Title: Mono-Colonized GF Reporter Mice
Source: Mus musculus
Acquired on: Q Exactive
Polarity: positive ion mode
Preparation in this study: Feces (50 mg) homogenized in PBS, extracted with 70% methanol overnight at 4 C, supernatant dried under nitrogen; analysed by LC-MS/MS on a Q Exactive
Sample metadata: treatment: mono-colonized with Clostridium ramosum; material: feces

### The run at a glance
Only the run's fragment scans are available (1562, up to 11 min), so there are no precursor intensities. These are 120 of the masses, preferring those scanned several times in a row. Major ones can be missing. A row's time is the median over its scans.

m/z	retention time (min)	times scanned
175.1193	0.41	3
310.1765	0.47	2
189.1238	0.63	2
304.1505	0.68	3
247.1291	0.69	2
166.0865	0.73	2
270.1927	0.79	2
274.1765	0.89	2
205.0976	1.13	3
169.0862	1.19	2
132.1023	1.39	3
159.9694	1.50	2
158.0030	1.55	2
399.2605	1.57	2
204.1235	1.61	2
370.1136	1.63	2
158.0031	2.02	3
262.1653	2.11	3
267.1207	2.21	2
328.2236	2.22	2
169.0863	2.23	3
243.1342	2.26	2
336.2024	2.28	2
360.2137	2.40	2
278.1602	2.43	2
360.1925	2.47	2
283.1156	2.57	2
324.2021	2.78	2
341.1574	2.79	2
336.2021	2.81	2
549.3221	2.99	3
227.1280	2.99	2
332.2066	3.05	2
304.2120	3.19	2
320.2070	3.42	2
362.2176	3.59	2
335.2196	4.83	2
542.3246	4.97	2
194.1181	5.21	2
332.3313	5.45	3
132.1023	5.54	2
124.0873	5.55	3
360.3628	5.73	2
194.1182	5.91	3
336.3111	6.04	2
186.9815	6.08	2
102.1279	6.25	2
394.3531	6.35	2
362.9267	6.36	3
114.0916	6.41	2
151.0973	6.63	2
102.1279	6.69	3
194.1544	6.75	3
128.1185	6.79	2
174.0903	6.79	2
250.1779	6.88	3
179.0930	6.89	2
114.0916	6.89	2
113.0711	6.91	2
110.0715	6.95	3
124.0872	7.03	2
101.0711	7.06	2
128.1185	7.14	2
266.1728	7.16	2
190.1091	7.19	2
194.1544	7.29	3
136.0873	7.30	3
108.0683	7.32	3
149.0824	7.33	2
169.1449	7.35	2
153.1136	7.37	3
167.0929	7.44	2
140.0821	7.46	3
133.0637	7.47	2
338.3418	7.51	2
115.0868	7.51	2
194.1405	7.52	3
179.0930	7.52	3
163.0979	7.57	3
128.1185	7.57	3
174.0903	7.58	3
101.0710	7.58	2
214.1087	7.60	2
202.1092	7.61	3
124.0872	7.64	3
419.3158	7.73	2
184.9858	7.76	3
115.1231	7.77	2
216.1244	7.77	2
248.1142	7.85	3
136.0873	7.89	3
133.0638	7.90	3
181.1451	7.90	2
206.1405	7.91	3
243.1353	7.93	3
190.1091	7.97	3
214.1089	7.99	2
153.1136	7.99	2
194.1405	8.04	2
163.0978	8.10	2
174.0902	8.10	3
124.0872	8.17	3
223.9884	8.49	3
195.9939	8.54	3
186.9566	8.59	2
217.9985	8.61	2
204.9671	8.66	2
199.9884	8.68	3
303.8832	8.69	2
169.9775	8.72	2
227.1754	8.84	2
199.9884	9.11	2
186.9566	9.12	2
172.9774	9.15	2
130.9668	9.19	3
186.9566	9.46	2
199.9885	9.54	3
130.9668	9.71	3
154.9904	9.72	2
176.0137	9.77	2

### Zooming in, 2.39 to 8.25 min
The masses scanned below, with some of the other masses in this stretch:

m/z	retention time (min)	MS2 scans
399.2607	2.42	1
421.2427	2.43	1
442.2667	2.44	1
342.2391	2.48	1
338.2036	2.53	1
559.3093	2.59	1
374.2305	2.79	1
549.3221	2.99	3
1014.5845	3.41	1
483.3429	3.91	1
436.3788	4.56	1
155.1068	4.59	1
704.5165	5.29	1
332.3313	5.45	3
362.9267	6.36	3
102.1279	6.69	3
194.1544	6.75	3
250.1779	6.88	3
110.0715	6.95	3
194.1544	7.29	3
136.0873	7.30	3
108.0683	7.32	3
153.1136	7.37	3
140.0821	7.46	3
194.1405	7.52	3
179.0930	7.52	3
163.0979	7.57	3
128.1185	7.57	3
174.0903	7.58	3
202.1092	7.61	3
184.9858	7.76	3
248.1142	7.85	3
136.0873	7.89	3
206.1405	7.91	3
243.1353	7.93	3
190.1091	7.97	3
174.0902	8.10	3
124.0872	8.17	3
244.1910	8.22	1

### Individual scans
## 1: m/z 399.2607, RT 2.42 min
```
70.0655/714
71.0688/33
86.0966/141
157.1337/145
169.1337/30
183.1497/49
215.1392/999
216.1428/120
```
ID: Ion C19H35N4O5+, likely [M+H]+ of C19H34N4O5; structure open. (p = 0.99). Likely class: Polypeptides.
Annotated peaks: m/z 70.0655 C4H8N+; m/z 86.0966 C5H12N+; m/z 157.1337 C8H17N2O+; m/z 183.1497 C10H19N2O+; m/z 215.1392 C10H19N2O3+
Structure candidates for C19H34N4O5 [M+H]+, most likely first: CCC(C)C(NC(=O)C(C)N)C(=O)N1CCCC1C(=O)NC(C(=O)O)C(C)C (in silico) 13%; not listed 87%

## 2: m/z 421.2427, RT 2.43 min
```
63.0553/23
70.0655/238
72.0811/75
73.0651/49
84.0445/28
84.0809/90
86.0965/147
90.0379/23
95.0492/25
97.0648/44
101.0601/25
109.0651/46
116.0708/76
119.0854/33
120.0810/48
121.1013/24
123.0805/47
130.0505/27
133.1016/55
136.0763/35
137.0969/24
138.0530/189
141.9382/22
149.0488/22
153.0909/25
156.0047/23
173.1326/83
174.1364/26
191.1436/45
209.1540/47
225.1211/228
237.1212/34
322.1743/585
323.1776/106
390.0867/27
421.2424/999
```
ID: Elutes with scan 1, and the two masses fit one molecule, C19H34N4O5, as [M+H]+ there and [M+Na]+ here. The ion is then C19H34N4NaO5+.
Annotated peaks: m/z 70.0655 C4H8N+; m/z 72.0811 C4H10N+; m/z 73.0651 C4H9O+; m/z 84.0445 C4H6NO+; m/z 84.0809 C5H10N+; m/z 86.0965 C5H12N+; m/z 95.0492 C6H7O+; m/z 97.0648 C6H9O+; m/z 101.0601 C5H9O2+; m/z 109.0651 C7H9O+; m/z 116.0708 C5H10NO2+; m/z 119.0854 C9H11+; m/z 120.0810 C8H10N+; m/z 121.1013 C9H13+; m/z 123.0805 C8H11O+; m/z 130.0505 C5H8NO3+; m/z 133.1016 C10H13+; m/z 136.0763 C8H10NO+; m/z 137.0969 C9H13O+; m/z 138.0530 C5H9NNaO2+; m/z 153.0909 C9H13O2+; m/z 173.1326 C13H17+; m/z 191.1436 C13H19O+; m/z 209.1540 C13H21O2+; m/z 225.1211 C9H18N2NaO3+; m/z 237.1212 C10H18N2NaO3+; m/z 322.1743 C14H25N3NaO4+; m/z 421.2424 precursor
Structure candidates for C19H34N4O5 [M+Na]+, most likely first: CCC(C)C(N)C(=O)NC(C)C(=O)N1CCCC1C(=O)NC(C(=O)O)C(C)C (in silico) 9%; CC(C)CC(N)C(=O)NC(C)C(=O)N1CCCC1C(=O)NC(C(=O)O)C(C)C (in silico) 5%; not listed 86%

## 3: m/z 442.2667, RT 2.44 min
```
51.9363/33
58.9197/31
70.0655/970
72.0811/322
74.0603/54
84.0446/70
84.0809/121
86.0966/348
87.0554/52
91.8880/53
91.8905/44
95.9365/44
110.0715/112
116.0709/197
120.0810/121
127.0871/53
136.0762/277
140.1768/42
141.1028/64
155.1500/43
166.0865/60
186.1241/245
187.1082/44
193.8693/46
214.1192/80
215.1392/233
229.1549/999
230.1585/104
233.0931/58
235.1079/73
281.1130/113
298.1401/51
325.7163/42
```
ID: Ion C20H36N5O6+, likely [M+H]+ of C20H35N5O6; structure open. (p = 0.96).
Annotated peaks: m/z 70.0655 C4H8N+; m/z 72.0811 C4H10N+; m/z 74.0603 C3H8NO+; m/z 84.0446 C4H6NO+; m/z 84.0809 C5H10N+; m/z 86.0966 C5H12N+; m/z 87.0554 C3H7N2O+; m/z 110.0715 C5H8N3+; m/z 116.0709 C5H10NO2+; m/z 120.0810 C8H10N+; m/z 127.0871 C6H11N2O+; m/z 136.0762 C8H10NO+; m/z 141.1028 C7H13N2O+; m/z 166.0865 C9H12NO2+; m/z 186.1241 C8H16N3O2+; m/z 187.1082 C8H15N2O3+; m/z 214.1192 C9H16N3O3+; m/z 215.1392 C10H19N2O3+; m/z 229.1549 C11H21N2O3+; m/z 233.0931 C12H13N2O3+; m/z 235.1079 C12H15N2O3+; m/z 281.1130 C13H17N2O5+; m/z 298.1401 C13H20N3O5+
Structure candidates for C20H35N5O6 [M+H]+, most likely first: CCC(C)C(NC(=O)C1CCCN1C(=O)C(NC(=O)C(N)CC(N)=O)C(C)C)C(=O)O (in silico) 10%; CC(C)CC(NC(=O)C1CCCN1C(=O)C(NC(=O)C(N)CC(N)=O)C(C)C)C(=O)O (in silico) 5%; not listed 85%

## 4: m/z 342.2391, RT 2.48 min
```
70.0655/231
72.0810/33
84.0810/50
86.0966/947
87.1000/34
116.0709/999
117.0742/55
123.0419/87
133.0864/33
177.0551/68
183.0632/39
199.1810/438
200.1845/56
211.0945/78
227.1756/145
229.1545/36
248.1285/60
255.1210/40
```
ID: [M+H]+ of C17H31N3O4; a weak lead is Ile-Ile-Pro, CCC(C)C(N)C(=O)NC(C(=O)N1CCCC1C(=O)O)C(C)CC or something close to it. (p = 0.52).
Annotated peaks: m/z 70.0655 C4H8N+; m/z 84.0810 C5H10N+; m/z 86.0966 C5H12N+; m/z 116.0709 C5H10NO2+; m/z 177.0551 C10H9O3+; m/z 199.1810 C11H23N2O+; m/z 227.1756 C12H23N2O2+
Structure candidates for C17H31N3O4 [M+H]+, most likely first: Ile-Ile-Pro, CCC(C)C(N)C(=O)NC(C(=O)N1CCCC1C(=O)O)C(C)CC 25%; Ile-Leu-Pro, CCC(C)C(N)C(=O)NC(CC(C)C)C(=O)N1CCCC1C(=O)O 8%; Leu-Ile-Pro, CCC(C)C(NC(=O)C(N)CC(C)C)C(=O)N1CCCC1C(=O)O 5%; Leu-Leu-Pro, CC(C)CC(N)C(=O)NC(CC(C)C)C(=O)N1CCCC1C(=O)O 5%; not listed 57%

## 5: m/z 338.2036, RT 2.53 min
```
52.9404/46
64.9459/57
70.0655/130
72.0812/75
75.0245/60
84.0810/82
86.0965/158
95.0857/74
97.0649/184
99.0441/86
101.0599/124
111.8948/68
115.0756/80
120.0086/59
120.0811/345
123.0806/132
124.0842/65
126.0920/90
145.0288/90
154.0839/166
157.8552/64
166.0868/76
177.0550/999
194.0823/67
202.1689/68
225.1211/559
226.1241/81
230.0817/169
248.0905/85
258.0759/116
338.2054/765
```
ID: Low-mass fragments fit 126.0920 C7H12NO+, 123.0806 C8H11O+, 120.0811 C8H10N+, 115.0756 C6H11O2+, 101.0599 C5H9O2+, 99.0441 C5H7O2+, 97.0649 C6H9O+, 95.0857 C7H11+, 86.0965 C5H12N+, 84.0810 C5H10N+, 72.0812 C4H10N+, 70.0655 C4H8N+. Formula: undetermined. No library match.

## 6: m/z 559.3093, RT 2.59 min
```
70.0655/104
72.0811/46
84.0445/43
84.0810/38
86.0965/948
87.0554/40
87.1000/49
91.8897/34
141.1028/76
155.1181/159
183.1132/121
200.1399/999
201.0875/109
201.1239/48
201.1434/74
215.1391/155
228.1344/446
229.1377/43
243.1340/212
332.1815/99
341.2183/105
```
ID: Ion C24H43N6O9+, likely [M+H]+ of C24H42N6O9; structure open. (p = 0.90).
Annotated peaks: m/z 70.0655 C4H8N+; m/z 72.0811 C4H10N+; m/z 84.0445 C4H6NO+; m/z 86.0965 C5H12N+; m/z 87.0554 C3H7N2O+; m/z 141.1028 C7H13N2O+; m/z 155.1181 C8H15N2O+; m/z 183.1132 C9H15N2O2+; m/z 200.1399 C9H18N3O2+; m/z 201.0875 C8H13N2O4+; m/z 201.1239 C9H17N2O3+; m/z 215.1391 C10H19N2O3+; m/z 228.1344 C10H18N3O3+; m/z 243.1340 C11H19N2O4+; m/z 332.1815 C14H26N3O6+

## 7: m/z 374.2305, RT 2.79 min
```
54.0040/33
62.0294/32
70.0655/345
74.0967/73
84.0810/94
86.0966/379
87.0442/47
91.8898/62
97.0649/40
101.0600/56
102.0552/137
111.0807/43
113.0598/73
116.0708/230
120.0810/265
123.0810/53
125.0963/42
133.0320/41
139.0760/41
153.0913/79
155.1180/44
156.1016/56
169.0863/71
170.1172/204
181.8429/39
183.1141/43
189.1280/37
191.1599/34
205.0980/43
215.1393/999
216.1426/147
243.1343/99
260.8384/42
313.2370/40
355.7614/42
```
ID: Ion C17H32N3O6+, likely [M+H]+ of C17H31N3O6; structure open. (p = 0.88).
Annotated peaks: m/z 70.0655 C4H8N+; m/z 74.0967 C4H12N+; m/z 84.0810 C5H10N+; m/z 86.0966 C5H12N+; m/z 87.0442 C4H7O2+; m/z 97.0649 C6H9O+; m/z 101.0600 C5H9O2+; m/z 102.0552 C4H8NO2+; m/z 111.0807 C7H11O+; m/z 113.0598 C6H9O2+; m/z 116.0708 C5H10NO2+; m/z 120.0810 C8H10N+; m/z 123.0810 C8H11O+; m/z 125.0963 C8H13O+; m/z 139.0760 C8H11O2+; m/z 153.0913 C9H13O2+; m/z 155.1180 C8H15N2O+; m/z 156.1016 C8H14NO2+; m/z 169.0863 C9H13O3+; m/z 170.1172 C9H16NO2+; m/z 205.0980 C11H13N2O2+; m/z 215.1393 C10H19N2O3+; m/z 243.1343 C11H19N2O4+

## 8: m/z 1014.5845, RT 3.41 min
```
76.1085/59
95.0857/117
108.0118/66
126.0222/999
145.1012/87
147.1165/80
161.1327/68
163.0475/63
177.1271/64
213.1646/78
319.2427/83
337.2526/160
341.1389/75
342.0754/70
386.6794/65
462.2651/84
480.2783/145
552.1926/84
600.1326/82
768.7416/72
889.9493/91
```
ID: Low-mass fragments fit 161.1327 C12H17+, 147.1165 C11H15+, 145.1012 C11H13+, 95.0857 C7H11+. Formula: undetermined. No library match.

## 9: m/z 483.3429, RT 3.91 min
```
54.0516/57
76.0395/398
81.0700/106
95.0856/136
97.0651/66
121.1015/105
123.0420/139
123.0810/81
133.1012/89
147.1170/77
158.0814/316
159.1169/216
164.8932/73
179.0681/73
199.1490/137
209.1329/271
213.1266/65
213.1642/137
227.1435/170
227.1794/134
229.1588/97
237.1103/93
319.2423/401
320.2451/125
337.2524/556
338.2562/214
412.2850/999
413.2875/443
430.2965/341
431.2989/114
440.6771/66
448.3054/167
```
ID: [M+NH4]+ of C26H43NO6; best candidate, uncertain: glycocholic acid, CC(CCC(=O)NCC(=O)O)C1CCC2C3C(O)CC4CC(O)CCC4(C)C3CC(O)C12C. (p = 0.70).
Annotated peaks: m/z 76.0395 C2H6NO2+; m/z 81.0700 C6H9+; m/z 95.0856 C7H11+; m/z 97.0651 C6H9O+; m/z 121.1015 C9H13+; m/z 123.0810 C8H11O+; m/z 133.1012 C10H13+; m/z 147.1170 C11H15+; m/z 158.0814 C7H12NO3+; m/z 159.1169 C12H15+; m/z 199.1490 C15H19+; m/z 209.1329 C16H17+; m/z 213.1642 C16H21+; m/z 227.1435 C16H19O+; m/z 227.1794 C17H23+; m/z 229.1588 C16H21O+; m/z 319.2423 C24H31+; m/z 337.2524 C24H33O+; m/z 412.2850 C26H38NO3+; m/z 430.2965 C26H40NO4+; m/z 448.3054 C26H42NO5+
Structure candidates for C26H43NO6 [M+NH4]+, most likely first: glycocholic acid, CC(CCC(=O)NCC(=O)O)C1CCC2C3C(O)CC4CC(O)CCC4(C)C3CC(O)C12C 70%; glycohyocholic acid, CC(CCC(=O)NCC(=O)O)C1CCC2C3C(O)C(O)C4CC(O)CCC4(C)C3CCC12C 6%; CC(CCC(=O)NCC(=O)O)C1CCC2C3(O)CCC4CC(O)CCC4(C)C3CC(O)C12C 3%; not listed 21%

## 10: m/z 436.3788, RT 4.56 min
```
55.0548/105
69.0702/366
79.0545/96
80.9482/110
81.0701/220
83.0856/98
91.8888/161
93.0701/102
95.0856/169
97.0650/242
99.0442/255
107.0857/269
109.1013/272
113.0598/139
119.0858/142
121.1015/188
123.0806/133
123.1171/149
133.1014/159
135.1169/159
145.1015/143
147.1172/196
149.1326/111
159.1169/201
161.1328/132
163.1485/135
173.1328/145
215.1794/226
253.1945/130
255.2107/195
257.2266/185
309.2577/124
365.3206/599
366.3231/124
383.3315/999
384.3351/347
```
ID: Ion C27H50NO3+, likely [M+NH4]+ of C27H46O3; structure open. (p = 0.86).
Annotated peaks: m/z 55.0548 C4H7+; m/z 69.0702 C5H9+; m/z 79.0545 C6H7+; m/z 81.0701 C6H9+; m/z 83.0856 C6H11+; m/z 93.0701 C7H9+; m/z 95.0856 C7H11+; m/z 97.0650 C6H9O+; m/z 99.0442 C5H7O2+; m/z 107.0857 C8H11+; m/z 109.1013 C8H13+; m/z 113.0598 C6H9O2+; m/z 119.0858 C9H11+; m/z 121.1015 C9H13+; m/z 123.0806 C8H11O+; m/z 123.1171 C9H15+; m/z 133.1014 C10H13+; m/z 135.1169 C10H15+; m/z 145.1015 C11H13+; m/z 147.1172 C11H15+; m/z 149.1326 C11H17+; m/z 159.1169 C12H15+; m/z 161.1328 C12H17+; m/z 163.1485 C12H19+; m/z 173.1328 C13H17+; m/z 215.1794 C16H23+; m/z 365.3206 C27H41+; m/z 383.3315 C27H43O+

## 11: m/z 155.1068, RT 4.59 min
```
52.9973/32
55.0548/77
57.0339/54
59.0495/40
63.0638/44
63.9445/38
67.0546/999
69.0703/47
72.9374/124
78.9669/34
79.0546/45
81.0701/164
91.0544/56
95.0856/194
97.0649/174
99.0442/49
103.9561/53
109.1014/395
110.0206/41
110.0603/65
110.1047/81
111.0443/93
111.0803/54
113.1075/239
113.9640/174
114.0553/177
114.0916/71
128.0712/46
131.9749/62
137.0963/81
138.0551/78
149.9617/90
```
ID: Ion C9H15O2+, likely [M+H]+ of C9H14O2; structure open. (p = 0.86).
Annotated peaks: m/z 55.0548 C4H7+; m/z 57.0339 C3H5O+; m/z 59.0495 C3H7O+; m/z 67.0546 C5H7+; m/z 69.0703 C5H9+; m/z 79.0546 C6H7+; m/z 81.0701 C6H9+; m/z 91.0544 C7H7+; m/z 95.0856 C7H11+; m/z 97.0649 C6H9O+; m/z 99.0442 C5H7O2+; m/z 109.1014 C8H13+; m/z 111.0443 C6H7O2+; m/z 111.0803 C7H11O+; m/z 137.0963 C9H13O+

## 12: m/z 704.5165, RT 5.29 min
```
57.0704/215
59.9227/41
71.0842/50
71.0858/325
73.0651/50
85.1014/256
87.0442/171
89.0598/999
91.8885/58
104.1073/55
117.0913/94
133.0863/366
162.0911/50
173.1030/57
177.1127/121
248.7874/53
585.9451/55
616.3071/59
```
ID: [M+NH4]+ of C34H70O13; a weak lead is CCCCCCCCCCOCCOCCOCCOCCOCCOCCOCCOCCOCCOCCOCCOCCO or something close to it. (p = 0.55).
Annotated peaks: m/z 57.0704 C4H9+; m/z 71.0858 C5H11+; m/z 73.0651 C4H9O+; m/z 85.1014 C6H13+; m/z 87.0442 C4H7O2+; m/z 89.0598 C4H9O2+; m/z 117.0913 C6H13O2+; m/z 133.0863 C6H13O3+; m/z 162.0911 C10H12NO+; m/z 177.1127 C8H17O4+

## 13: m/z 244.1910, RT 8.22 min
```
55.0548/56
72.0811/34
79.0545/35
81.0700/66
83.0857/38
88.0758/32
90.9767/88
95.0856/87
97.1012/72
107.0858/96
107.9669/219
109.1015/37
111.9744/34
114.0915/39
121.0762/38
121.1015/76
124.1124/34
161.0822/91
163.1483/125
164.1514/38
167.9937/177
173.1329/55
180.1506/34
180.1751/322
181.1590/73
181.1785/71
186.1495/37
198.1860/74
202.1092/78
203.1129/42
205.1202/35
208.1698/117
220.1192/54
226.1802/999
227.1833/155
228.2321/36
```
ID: Likely N-Undecanoylglycine, CCCCCCCCCCC(=O)NCC(=O)O or a close isomer (C13H25NO3, [M+H]+). (p = 0.77).
Annotated peaks: m/z 55.0548 C4H7+; m/z 81.0700 C6H9+; m/z 95.0856 C7H11+; m/z 97.1012 C7H13+; m/z 107.0858 C8H11+; m/z 121.1015 C9H13+; m/z 163.1483 C12H19+; m/z 173.1329 C13H17+; m/z 180.1751 C12H22N+; m/z 181.1590 C12H21O+; m/z 198.1860 C12H24NO+; m/z 208.1698 C13H22NO+; m/z 226.1802 C13H24NO2+

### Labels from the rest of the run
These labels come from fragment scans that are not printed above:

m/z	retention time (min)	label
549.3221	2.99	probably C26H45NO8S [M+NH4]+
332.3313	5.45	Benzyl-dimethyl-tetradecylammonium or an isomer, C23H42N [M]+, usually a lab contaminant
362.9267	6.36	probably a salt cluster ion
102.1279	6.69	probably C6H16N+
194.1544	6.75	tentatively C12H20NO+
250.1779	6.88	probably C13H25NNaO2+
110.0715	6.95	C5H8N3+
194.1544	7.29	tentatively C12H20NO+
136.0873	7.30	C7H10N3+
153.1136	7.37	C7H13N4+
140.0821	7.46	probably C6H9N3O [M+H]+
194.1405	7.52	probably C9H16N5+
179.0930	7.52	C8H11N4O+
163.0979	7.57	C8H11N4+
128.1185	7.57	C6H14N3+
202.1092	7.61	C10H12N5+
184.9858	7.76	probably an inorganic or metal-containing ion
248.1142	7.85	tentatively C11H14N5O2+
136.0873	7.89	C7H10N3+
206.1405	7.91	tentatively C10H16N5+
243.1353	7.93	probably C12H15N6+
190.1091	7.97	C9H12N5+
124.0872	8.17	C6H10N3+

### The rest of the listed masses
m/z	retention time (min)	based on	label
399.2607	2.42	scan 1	probably C19H34N4O5 [M+H]+
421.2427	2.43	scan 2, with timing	probably [M+Na]+ of the molecule that gives 399.2607 (C19H34N4O5)
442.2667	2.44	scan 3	probably C20H35N5O6 [M+H]+
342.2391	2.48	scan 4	tentatively Ile-Ile-Pro or an isomer, C17H31N3O4 [M+H]+
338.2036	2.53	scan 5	not assigned
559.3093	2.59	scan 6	probably C24H42N6O9 [M+H]+
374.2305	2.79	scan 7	probably C17H31N3O6 [M+H]+
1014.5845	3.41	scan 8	not assigned
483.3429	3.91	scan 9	tentatively glycocholic acid, C26H43NO6 [M+NH4]+
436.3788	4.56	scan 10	probably C27H46O3 [M+NH4]+
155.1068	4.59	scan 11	probably C9H14O2 [M+H]+
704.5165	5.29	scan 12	tentatively CCCCCCCCCCOCCOCCOCCOCCOCCOCCOCCOCCOCCOCCOCCOCCO or an isomer, C34H70O13 [M+NH4]+, usually a lab contaminant
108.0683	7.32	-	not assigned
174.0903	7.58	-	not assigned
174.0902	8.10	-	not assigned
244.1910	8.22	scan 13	likely N-Undecanoylglycine or an isomer, C13H25NO3 [M+H]+

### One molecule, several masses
- At 2.42 min, 2 masses probably come from one molecule, C19H34N4O5: 399.2607 [M+H]+ and 421.2427 [M+Na]+.